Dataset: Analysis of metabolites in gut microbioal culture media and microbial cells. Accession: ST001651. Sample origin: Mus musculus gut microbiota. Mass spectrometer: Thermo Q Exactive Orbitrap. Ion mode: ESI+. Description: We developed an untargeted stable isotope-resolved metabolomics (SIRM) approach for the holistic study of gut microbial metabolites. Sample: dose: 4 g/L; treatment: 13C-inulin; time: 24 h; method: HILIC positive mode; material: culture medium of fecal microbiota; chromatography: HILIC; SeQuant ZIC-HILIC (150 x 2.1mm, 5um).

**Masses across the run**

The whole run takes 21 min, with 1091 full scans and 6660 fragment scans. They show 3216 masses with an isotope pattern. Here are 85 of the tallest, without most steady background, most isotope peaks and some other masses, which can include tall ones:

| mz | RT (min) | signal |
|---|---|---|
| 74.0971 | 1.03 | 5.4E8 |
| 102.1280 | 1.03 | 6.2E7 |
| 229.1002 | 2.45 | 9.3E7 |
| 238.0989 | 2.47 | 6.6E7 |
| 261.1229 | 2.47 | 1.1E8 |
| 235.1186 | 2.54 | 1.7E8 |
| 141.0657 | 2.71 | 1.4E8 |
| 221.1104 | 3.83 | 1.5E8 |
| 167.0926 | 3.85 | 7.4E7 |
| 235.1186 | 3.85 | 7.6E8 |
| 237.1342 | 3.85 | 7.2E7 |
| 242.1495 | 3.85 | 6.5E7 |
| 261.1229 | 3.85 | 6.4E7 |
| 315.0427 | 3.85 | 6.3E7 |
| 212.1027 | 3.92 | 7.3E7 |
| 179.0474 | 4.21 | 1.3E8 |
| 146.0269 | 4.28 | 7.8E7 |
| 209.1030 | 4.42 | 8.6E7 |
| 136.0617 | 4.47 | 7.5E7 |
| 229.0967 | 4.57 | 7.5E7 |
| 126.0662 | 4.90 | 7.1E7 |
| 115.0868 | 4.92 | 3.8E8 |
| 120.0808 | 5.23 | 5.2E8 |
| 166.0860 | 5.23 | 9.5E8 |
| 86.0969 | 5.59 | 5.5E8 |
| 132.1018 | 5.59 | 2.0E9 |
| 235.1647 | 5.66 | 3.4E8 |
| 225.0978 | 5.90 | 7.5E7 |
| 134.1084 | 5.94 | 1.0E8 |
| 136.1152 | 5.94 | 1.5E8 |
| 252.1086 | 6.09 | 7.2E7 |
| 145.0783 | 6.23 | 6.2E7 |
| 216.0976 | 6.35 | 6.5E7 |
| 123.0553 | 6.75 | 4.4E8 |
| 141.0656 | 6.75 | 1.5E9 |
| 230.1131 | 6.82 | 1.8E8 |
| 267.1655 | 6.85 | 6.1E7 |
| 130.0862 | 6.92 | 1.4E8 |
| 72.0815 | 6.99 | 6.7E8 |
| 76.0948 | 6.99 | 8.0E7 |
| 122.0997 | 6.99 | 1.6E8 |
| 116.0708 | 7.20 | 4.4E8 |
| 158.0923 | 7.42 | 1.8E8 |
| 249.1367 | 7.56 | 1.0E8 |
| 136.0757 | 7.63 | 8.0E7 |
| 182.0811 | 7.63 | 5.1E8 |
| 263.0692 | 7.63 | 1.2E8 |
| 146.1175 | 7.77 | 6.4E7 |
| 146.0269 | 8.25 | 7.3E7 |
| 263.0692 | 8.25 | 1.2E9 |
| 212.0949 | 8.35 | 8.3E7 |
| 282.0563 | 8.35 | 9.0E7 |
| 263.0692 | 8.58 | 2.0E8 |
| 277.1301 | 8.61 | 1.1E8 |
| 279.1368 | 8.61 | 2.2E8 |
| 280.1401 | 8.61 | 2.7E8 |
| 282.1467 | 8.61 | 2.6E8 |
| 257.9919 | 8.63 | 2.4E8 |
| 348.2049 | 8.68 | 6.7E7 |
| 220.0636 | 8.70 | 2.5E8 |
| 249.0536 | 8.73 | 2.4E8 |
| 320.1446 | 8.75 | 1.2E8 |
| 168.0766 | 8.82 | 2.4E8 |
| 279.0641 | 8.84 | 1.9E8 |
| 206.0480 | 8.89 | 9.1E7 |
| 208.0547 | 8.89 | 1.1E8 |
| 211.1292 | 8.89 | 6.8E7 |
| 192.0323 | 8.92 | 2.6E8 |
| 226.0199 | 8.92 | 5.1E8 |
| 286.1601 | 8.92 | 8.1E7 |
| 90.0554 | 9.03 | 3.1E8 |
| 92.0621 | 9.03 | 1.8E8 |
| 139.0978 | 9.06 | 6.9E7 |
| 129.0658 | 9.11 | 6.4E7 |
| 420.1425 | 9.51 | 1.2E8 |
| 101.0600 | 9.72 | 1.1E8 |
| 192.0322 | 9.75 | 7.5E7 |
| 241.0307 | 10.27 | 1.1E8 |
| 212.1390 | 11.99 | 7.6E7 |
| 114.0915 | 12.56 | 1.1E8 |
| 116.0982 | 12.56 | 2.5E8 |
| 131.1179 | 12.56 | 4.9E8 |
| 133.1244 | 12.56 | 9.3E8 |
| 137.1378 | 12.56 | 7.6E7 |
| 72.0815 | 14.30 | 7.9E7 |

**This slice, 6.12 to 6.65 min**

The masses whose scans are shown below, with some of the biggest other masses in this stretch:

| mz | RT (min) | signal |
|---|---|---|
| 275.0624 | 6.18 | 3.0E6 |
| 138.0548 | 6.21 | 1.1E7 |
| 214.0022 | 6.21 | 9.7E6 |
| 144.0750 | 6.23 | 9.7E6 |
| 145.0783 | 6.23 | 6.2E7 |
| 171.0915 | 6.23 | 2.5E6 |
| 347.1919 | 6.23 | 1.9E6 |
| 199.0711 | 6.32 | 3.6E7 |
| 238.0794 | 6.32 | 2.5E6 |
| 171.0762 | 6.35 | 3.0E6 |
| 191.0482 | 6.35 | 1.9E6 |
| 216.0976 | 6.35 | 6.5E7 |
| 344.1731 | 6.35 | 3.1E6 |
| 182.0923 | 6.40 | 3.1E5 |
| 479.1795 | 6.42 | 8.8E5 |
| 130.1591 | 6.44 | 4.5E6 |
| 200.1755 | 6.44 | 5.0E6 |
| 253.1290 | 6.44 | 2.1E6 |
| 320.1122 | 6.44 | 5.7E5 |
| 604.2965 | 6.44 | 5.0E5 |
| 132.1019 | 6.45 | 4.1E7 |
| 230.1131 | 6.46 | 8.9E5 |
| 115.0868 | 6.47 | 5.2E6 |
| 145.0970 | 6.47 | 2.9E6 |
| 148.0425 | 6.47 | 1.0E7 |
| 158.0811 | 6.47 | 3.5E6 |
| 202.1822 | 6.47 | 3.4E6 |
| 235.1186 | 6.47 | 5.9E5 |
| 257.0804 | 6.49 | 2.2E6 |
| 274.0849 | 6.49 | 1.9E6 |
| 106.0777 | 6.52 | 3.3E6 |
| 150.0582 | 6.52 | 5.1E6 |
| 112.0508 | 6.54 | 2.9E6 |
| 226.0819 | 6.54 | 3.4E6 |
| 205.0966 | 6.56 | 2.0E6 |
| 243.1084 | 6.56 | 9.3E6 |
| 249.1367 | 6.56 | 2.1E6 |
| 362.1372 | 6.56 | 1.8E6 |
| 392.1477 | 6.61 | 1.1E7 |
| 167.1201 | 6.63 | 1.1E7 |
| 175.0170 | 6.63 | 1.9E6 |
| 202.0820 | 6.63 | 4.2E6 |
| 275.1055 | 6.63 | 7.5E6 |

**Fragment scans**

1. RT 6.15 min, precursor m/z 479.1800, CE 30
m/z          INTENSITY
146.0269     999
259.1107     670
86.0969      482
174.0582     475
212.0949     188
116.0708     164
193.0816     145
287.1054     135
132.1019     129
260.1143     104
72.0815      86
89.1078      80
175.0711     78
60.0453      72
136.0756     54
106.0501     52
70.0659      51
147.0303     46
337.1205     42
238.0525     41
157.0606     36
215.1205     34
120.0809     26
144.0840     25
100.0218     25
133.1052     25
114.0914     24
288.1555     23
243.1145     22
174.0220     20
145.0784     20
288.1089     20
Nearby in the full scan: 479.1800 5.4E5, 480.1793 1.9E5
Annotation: Low-mass fragments fit 136.0756 C8H10NO+, 132.1019 C6H14NO2+, 116.0708 C5H10NO2+, 106.0501 C3H8NO3+, 89.1078 C4H13N2+, 86.0969 C5H12N+, 72.0815 C4H10N+, 70.0659 C4H8N+.

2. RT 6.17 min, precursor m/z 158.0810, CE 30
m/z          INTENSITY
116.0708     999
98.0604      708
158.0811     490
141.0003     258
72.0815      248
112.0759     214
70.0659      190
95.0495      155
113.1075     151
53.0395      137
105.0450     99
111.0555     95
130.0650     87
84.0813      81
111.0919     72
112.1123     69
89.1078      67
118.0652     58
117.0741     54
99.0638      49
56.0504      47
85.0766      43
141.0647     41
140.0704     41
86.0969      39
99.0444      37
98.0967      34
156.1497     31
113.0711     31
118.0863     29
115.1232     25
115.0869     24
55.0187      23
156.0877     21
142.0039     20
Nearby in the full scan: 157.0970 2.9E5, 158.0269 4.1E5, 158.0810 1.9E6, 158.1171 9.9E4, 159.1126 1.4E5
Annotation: Ion formula C7H12NO3+; adduct and structure open. Estimated probability 0.98.
Assigned peaks: 158.0811 precursor | 140.0704 C7H10NO2+ (loss of H2O) | 116.0708 C5H10NO2+ (loss of C2H2O) | 112.0759 C6H10NO+ (loss of CH2O2) | 98.0604 C5H8NO+ (loss of C2H4O2) | 95.0495 C6H7O+ (loss of CH5NO2) | 84.0813 C5H10N+ (loss of C2H2O3) | 72.0815 C4H10N+ (loss of C3H2O3) | 70.0659 C4H8N+ (loss of C3H4O3) | 56.0504 C3H6N+ (loss of C4H6O3) | 53.0395 C4H5+ (loss of C3H7NO3)

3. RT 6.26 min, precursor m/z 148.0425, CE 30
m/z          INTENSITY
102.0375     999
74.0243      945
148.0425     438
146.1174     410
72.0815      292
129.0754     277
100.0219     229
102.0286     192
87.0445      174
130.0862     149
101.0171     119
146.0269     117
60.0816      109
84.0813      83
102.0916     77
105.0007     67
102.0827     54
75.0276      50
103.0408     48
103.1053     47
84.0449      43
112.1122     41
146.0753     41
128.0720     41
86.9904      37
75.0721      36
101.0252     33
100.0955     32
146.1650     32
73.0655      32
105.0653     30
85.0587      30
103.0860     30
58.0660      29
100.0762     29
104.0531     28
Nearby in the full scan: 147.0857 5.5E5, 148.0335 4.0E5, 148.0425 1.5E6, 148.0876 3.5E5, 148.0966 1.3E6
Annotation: C5H10NO2S+; most likely C5H9NO2S as [M+H]+. No structure assigned. Estimated probability 0.94. Class: Carboxylic acids and derivatives.
Assigned peaks: 148.0425 precursor | 105.0007 C3H5O2S+ (loss of C2H5N) | 102.0375 C4H8NS+ (loss of CH2O2) | 100.0219 C4H6NS+ (loss of CH4O2) | 87.0445 C4H7O2+ (loss of CH3NS) | 84.0813 C5H10N+ (loss of O2S) | 84.0449 C4H6NO+ (loss of CH4OS) | 74.0243 C2H4NO2+ (loss of C3H6S) | 72.0815 C4H10N+ (loss of CO2S) | 60.0816 C3H10N+ (loss of C2O2S)

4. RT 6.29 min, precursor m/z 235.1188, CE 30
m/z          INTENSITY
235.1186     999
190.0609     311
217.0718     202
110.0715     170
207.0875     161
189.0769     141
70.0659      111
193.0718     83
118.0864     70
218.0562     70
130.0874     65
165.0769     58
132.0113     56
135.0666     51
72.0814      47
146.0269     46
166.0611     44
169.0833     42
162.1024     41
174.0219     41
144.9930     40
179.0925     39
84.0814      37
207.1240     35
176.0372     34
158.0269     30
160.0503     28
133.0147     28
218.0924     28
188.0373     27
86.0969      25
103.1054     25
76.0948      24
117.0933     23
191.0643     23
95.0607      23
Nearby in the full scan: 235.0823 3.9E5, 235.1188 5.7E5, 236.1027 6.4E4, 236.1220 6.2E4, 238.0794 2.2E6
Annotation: Best ion formula, uncertain: C11H15N4O2+. The call may need more than this one scan. Estimated probability 0.73.
Structure candidates for C11H14N4O2 [M+H]+, most likely first: Cyclo(his-pro), O=C1C(Cc2cnc[nH]2)N=C(O)C2CCCN12 (0.48) | other (0.52)
Assigned peaks: 235.1186 precursor | 218.0924 C11H12N3O2+ (loss of NH3) | 207.1240 C10H15N4O+ (loss of CO) | 207.0875 C9H11N4O2+ (loss of C2H4) | 193.0718 C8H9N4O2+ (loss of C3H6) | 190.0609 C9H8N3O2+ (loss of C2H7N) | 189.0769 C9H9N4O+ (loss of C2H6O) | 179.0925 C8H11N4O+ (loss of C3H4O) | 166.0611 C7H8N3O2+ (loss of C4H7N) | 165.0769 C7H9N4O+ (loss of C4H6O) | 162.1024 C9H12N3+ (loss of C2H3NO2) | 160.0503 C8H6N3O+ (loss of C3H9NO) | 135.0666 C6H7N4+ (loss of C5H8O2) | 130.0874 C6H12NO2+ (loss of C5H3N3) | 118.0864 C5H12NO2+ (loss of C6H3N3) | 110.0715 C5H8N3+ (loss of C6H7NO2) | 95.0607 C5H7N2+ (loss of C6H8N2O2) | 86.0969 C5H12N+ (loss of C6H3N3O2) | 84.0814 C5H10N+ (loss of C6H5N3O2) | 72.0814 C4H10N+ (loss of C7H5N3O2) | 70.0659 C4H8N+ (loss of C7H7N3O2)

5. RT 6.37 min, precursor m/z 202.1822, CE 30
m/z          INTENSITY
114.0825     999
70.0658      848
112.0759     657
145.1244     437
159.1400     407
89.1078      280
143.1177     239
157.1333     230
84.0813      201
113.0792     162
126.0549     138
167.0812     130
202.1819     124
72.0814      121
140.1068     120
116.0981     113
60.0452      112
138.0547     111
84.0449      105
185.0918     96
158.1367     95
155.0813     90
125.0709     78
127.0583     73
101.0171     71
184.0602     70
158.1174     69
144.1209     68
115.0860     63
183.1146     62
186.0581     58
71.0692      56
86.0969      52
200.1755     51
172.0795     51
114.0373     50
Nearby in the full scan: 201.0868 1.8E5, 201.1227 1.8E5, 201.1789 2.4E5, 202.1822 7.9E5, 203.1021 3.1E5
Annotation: Low-mass fragments fit 86.0969 C5H12N+, 84.0813 C5H10N+, 72.0814 C4H10N+, 70.0658 C4H8N+.

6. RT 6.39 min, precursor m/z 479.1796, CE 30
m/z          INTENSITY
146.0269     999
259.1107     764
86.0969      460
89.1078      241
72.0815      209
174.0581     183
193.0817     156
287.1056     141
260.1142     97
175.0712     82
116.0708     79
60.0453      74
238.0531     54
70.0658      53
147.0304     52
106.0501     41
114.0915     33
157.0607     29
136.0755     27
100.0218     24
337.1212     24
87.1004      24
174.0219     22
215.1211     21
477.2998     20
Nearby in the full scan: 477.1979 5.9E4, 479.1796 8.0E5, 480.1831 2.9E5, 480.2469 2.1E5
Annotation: Low-mass fragments fit 116.0708 C5H10NO2+, 89.1078 C4H13N2+, 86.0969 C5H12N+, 72.0815 C4H10N+, 70.0658 C4H8N+.

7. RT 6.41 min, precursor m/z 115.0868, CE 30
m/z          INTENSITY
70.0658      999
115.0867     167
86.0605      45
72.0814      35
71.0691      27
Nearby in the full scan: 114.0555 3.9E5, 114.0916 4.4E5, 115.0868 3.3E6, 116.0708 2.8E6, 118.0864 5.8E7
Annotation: C5H11N2O+; most likely C5H10N2O as [M+H]+. No structure assigned. Estimated probability 0.91.
Structure candidates, most likely first: 3-aminopiperidin-2-one, NC1CCCNC1=O as [M+H]+ (0.12) | Ornithine, NCCCC(N)C(=O)O as [M+H-H2O]+ (0.12) | prolinamide, NC(=O)C1CCCN1 as [M+H]+ (0.11) | other (0.65)
Assigned peaks: 115.0867 precursor | 86.0605 C4H8NO+ (loss of CH3N) | 70.0658 C4H8N+ (loss of CH3NO)

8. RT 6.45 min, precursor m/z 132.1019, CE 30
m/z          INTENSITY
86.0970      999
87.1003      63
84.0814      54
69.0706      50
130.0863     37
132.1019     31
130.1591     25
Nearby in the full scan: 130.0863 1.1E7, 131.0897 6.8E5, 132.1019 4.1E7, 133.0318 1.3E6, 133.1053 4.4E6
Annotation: C6H14NO2+; most likely C6H13NO2 as [M+H]+. No structure assigned. Estimated probability 0.99. Class: Carboxylic acids and derivatives.
Structure candidates for C6H13NO2 [M+H]+, most likely first: Leucine, CC(C)CC(N)C(=O)O (0.30) | Isoleucine, CCC(C)C(N)C(=O)O (0.09) | other (0.61)
Assigned peaks: 132.1019 precursor | 86.0970 C5H12N+ (loss of CH2O2) | 84.0814 C5H10N+ (loss of CH4O2) | 69.0706 C5H9+ (loss of CH5NO2)

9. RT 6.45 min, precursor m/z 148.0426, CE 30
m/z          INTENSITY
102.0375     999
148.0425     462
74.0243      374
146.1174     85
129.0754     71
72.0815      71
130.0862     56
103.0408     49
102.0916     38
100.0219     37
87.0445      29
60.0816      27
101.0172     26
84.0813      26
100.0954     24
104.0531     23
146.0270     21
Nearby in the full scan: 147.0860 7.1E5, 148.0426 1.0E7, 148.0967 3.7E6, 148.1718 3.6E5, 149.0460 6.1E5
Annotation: C5H10NO2S+; most likely C5H9NO2S as [M+H]+. No structure assigned. Estimated probability 0.95. Class: Carboxylic acids and derivatives.
Assigned peaks: 148.0425 precursor | 102.0375 C4H8NS+ (loss of CH2O2) | 74.0243 C2H4NO2+ (loss of C3H6S) | 72.0815 C4H10N+ (loss of CO2S)

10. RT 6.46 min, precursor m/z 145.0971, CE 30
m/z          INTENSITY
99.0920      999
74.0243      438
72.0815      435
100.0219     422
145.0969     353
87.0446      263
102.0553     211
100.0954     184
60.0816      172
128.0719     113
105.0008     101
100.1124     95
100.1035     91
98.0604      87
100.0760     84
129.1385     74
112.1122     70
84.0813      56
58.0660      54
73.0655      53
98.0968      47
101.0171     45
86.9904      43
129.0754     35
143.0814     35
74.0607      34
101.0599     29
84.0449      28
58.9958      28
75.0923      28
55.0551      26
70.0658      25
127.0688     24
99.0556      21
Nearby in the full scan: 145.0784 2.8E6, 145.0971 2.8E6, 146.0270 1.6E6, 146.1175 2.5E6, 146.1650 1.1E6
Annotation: Neutral losses: CH2O2 to 99.0920. Low-mass fragments fit 102.0553 C4H8NO2+, 100.0760 C5H10NO+, 99.0920 C5H11N2+, 98.0604 C5H8NO+, 87.0446 C4H7O2+, 84.0813 C5H10N+, 74.0243 C2H4NO2+, 73.0655 C4H9O+, 72.0815 C4H10N+. The spectrum may be mixed.

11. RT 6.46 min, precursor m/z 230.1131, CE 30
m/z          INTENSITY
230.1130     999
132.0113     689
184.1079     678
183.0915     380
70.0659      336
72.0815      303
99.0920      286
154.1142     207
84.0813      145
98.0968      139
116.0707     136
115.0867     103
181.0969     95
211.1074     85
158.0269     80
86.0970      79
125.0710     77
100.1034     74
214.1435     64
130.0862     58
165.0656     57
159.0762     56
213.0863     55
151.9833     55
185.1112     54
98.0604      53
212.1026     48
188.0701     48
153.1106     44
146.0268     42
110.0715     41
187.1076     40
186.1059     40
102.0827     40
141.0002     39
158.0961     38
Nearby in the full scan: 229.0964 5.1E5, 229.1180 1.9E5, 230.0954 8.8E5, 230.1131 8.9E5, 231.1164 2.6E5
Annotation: Neutral losses: CH2O2 to 184.1079. Low-mass fragments fit 159.0762 C6H11N2O3+, 130.0862 C6H12NO2+, 125.0710 C6H9N2O+, 116.0707 C5H10NO2+, 115.0867 C5H11N2O+, 110.0715 C5H8N3+, 99.0920 C5H11N2+, 98.0968 C6H12N+, 98.0604 C5H8NO+, 86.0970 C5H12N+, 84.0813 C5H10N+, 72.0815 C4H10N+, 70.0659 C4H8N+. The spectrum may be mixed.

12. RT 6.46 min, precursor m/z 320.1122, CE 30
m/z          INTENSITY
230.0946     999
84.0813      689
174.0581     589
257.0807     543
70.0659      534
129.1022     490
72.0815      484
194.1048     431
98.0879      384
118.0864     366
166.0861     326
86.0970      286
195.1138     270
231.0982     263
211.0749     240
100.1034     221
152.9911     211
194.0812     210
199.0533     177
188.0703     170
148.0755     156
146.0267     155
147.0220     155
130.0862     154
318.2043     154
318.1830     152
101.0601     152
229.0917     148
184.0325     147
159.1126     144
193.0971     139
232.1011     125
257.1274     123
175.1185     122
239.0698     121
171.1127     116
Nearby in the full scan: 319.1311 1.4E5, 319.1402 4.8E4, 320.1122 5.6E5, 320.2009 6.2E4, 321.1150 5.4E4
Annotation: Neutral losses: C5H8O4 to 188.0703. Low-mass fragments fit 130.0862 C6H12NO2+, 129.1022 C6H13N2O+, 118.0864 C5H12NO2+, 101.0601 C5H9O2+, 86.0970 C5H12N+, 84.0813 C5H10N+, 72.0815 C4H10N+, 70.0659 C4H8N+.

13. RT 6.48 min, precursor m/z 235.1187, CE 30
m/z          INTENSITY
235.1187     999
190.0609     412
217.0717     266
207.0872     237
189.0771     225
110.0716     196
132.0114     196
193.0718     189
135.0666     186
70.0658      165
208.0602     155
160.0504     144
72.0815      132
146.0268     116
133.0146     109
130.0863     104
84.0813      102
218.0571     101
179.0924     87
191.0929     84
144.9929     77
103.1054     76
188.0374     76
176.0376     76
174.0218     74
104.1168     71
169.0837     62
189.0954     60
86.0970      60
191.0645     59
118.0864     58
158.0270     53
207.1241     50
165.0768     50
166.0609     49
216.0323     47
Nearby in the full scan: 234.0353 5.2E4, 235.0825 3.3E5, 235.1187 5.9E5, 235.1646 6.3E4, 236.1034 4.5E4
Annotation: Neutral losses: C2H4 to 207.0872, C3H6 to 193.0718, C2H7N to 190.0609, C2H6O to 189.0771. Low-mass fragments fit 135.0666 C6H7N4+, 110.0716 C5H8N3+, 86.0970 C5H12N+, 84.0813 C5H10N+, 72.0815 C4H10N+, 70.0658 C4H8N+.

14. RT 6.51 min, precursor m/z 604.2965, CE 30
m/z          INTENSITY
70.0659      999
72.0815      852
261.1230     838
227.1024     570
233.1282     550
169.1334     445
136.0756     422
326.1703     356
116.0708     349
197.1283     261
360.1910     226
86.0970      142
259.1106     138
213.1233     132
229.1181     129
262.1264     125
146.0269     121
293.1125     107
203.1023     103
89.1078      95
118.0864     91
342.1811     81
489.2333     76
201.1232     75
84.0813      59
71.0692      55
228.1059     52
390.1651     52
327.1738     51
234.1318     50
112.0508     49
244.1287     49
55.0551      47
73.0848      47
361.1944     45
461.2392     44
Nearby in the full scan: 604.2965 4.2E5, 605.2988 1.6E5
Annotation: Tentatively beta-casochemotide-1, CC(C)C(NC(=O)C1CCCN1C(=O)C(N)Cc1ccc(O)cc1)C(=O)NC(CCC(=O)O)C(=O)N1CCCC1C(=O)O or a related isomer (C29H41N5O9, [M+H]+). Estimated probability 0.53. Class: Polypeptides.
Structure candidates for C29H41N5O9 [M+H]+, most likely first: beta-casochemotide-1, CC(C)C(NC(=O)C1CCCN1C(=O)C(N)Cc1ccc(O)cc1)C(=O)NC(CCC(=O)O)C(=O)N1CCCC1C(=O)O (0.44) | other (0.56)
Assigned peaks: 489.2333 C24H33N4O7+ (loss of C5H9NO2) | 461.2392 C23H33N4O6+ (loss of C6H9NO3) | 390.1651 C19H24N3O6+ | 360.1910 C19H26N3O4+ | 342.1811 C19H24N3O3+ | 326.1703 C15H24N3O5+ | 261.1230 C14H17N2O3+ | 259.1106 C17H13N3+• | 244.1287 C10H18N3O4+ | 233.1282 C13H17N2O2+ | 229.1181 C10H17N2O4+ | 227.1024 C10H15N2O4+ | 213.1233 C10H17N2O3+ | 203.1023 C8H15N2O4+ | 201.1232 C9H17N2O3+ | 197.1283 C10H17N2O2+ | 169.1334 C9H17N2O+ | 136.0756 C8H10NO+ | 118.0864 C5H12NO2+ | 116.0708 C5H10NO2+ | 112.0508 C4H6N3O+ | 89.1078 C4H13N2+ | 86.0970 C5H12N+ | 84.0813 C5H10N+ | 72.0815 C4H10N+ | 70.0659 C4H8N+ | 55.0551 C4H7+

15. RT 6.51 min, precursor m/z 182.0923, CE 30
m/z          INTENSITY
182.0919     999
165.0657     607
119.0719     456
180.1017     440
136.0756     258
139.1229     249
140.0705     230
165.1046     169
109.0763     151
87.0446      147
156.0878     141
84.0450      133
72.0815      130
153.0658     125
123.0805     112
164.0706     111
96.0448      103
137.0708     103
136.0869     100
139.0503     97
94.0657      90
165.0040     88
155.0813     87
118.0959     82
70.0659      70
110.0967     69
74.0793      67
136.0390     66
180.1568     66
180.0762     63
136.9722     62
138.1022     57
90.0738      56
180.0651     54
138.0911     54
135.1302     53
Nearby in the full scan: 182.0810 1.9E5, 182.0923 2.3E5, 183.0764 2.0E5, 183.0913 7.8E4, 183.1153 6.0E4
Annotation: Ion formula C8H12N3O2+; adduct and structure open. The spectrum may be mixed.

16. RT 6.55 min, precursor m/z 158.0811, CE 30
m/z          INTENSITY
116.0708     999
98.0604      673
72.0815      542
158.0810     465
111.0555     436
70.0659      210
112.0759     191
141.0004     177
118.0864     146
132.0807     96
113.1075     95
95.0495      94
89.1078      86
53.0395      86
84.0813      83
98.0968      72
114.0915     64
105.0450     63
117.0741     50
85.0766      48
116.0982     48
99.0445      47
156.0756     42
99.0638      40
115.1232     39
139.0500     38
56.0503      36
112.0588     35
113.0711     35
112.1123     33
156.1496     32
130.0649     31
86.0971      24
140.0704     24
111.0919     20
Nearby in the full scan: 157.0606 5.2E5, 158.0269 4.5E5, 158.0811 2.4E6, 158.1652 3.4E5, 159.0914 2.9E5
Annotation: Ion formula C7H12NO3+; adduct and structure open. Estimated probability 1.00.
Assigned peaks: 158.0810 precursor | 116.0708 C5H10NO2+ (loss of C2H2O) | 114.0915 C6H12NO+ (loss of CO2) | 112.0759 C6H10NO+ (loss of CH2O2) | 99.0445 C5H7O2+ (loss of C2H5NO) | 98.0604 C5H8NO+ (loss of C2H4O2) | 95.0495 C6H7O+ (loss of CH5NO2) | 84.0813 C5H10N+ (loss of C2H2O3) | 72.0815 C4H10N+ (loss of C3H2O3) | 70.0659 C4H8N+ (loss of C3H4O3) | 53.0395 C4H5+ (loss of C3H7NO3)

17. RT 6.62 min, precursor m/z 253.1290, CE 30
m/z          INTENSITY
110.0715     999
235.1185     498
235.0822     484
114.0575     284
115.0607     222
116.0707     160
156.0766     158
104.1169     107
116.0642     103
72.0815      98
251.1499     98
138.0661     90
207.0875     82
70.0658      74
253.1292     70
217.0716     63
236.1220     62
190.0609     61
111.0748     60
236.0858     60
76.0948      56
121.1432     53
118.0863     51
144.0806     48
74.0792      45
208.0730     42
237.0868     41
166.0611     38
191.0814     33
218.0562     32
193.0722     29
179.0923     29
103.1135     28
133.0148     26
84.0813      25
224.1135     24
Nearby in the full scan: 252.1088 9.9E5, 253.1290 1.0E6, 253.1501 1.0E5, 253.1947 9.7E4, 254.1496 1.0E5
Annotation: Best ion formula, uncertain: C11H17N4O3+. Estimated probability 0.52. Class: Carboxylic acids and derivatives.
Structure candidates for C11H16N4O3 [M+H]+, most likely first: Histidylproline, NC(Cc1c[nH]cn1)C(=O)N1CCCC1C(=O)O (0.42) | other (0.58)
Assigned peaks: 253.1292 precursor | 235.1185 C11H15N4O2+ (loss of H2O) | 207.0875 C9H11N4O2+ (loss of C2H6O) | 190.0609 C9H8N3O2+ | 156.0766 C6H10N3O2+ (loss of C5H7NO) | 144.0806 C10H10N+ (loss of CH7N3O3) | 138.0661 C6H8N3O+ (loss of C5H9NO2) | 118.0863 C5H12NO2+ (loss of C6H5N3O) | 116.0707 C5H10NO2+ (loss of C6H7N3O) | 110.0715 C5H8N3+ (loss of C6H9NO3) | 72.0815 C4H10N+ (loss of C7H7N3O3) | 70.0658 C4H8N+ (loss of C7H9N3O3)

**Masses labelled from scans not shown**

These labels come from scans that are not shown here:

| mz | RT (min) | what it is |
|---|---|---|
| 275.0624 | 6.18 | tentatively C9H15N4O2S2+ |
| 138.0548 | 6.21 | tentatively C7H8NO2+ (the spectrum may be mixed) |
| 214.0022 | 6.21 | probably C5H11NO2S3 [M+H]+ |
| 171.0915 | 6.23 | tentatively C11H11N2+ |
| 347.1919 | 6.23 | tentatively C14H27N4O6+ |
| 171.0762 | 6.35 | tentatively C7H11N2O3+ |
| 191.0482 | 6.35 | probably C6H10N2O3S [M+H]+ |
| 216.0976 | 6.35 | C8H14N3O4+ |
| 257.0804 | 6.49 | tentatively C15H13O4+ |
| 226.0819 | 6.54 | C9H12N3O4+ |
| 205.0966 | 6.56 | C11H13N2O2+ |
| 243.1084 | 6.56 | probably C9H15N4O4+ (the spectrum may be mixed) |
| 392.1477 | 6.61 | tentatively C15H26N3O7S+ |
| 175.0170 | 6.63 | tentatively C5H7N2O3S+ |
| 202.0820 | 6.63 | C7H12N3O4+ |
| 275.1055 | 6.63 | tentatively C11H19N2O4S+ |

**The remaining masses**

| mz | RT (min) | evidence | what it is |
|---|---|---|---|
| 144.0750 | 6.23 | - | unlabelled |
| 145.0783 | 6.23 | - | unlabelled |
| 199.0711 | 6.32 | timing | probably [M+H-NH3]+ of the molecule that gives 216.0976 (C8H13N3O4) |
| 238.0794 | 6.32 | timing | probably [M+Na]+ of the molecule that gives 216.0976 (C8H13N3O4) |
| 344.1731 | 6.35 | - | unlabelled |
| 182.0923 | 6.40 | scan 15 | probably C8H12N3O2+ (the spectrum may be mixed) |
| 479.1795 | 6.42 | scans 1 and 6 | unlabelled |
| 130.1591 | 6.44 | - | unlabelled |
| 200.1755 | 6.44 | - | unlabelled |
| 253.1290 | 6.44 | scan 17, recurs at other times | tentatively C11H17N4O3+ (perhaps background, or a peak's tail) |
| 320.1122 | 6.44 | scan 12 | unlabelled |
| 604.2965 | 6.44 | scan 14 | tentatively beta-casochemotide-1 or an isomer, C29H41N5O9 [M+H]+ |
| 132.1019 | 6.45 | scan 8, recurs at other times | probably C6H13NO2 [M+H]+ (perhaps background, or a peak's tail) |
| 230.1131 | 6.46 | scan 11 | unlabelled |
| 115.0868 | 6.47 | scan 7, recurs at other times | probably C5H10N2O [M+H]+ (perhaps background, or a peak's tail) |
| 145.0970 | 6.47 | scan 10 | unlabelled |
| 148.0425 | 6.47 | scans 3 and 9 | probably C5H9NO2S [M+H]+ |
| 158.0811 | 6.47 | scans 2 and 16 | C7H12NO3+ |
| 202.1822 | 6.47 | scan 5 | unlabelled |
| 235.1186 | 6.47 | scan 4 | tentatively C11H15N4O2+ |
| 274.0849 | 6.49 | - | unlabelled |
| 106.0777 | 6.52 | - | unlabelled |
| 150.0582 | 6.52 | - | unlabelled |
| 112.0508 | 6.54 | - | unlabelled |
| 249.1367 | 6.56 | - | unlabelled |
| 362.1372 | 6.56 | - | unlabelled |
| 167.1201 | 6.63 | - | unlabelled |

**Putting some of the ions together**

- At 6.35 min, 3 masses probably come from one molecule, C8H13N3O4: 216.0976 [M+H]+, 238.0794 [M+Na]+ and 199.0711 [M+H-NH3]+.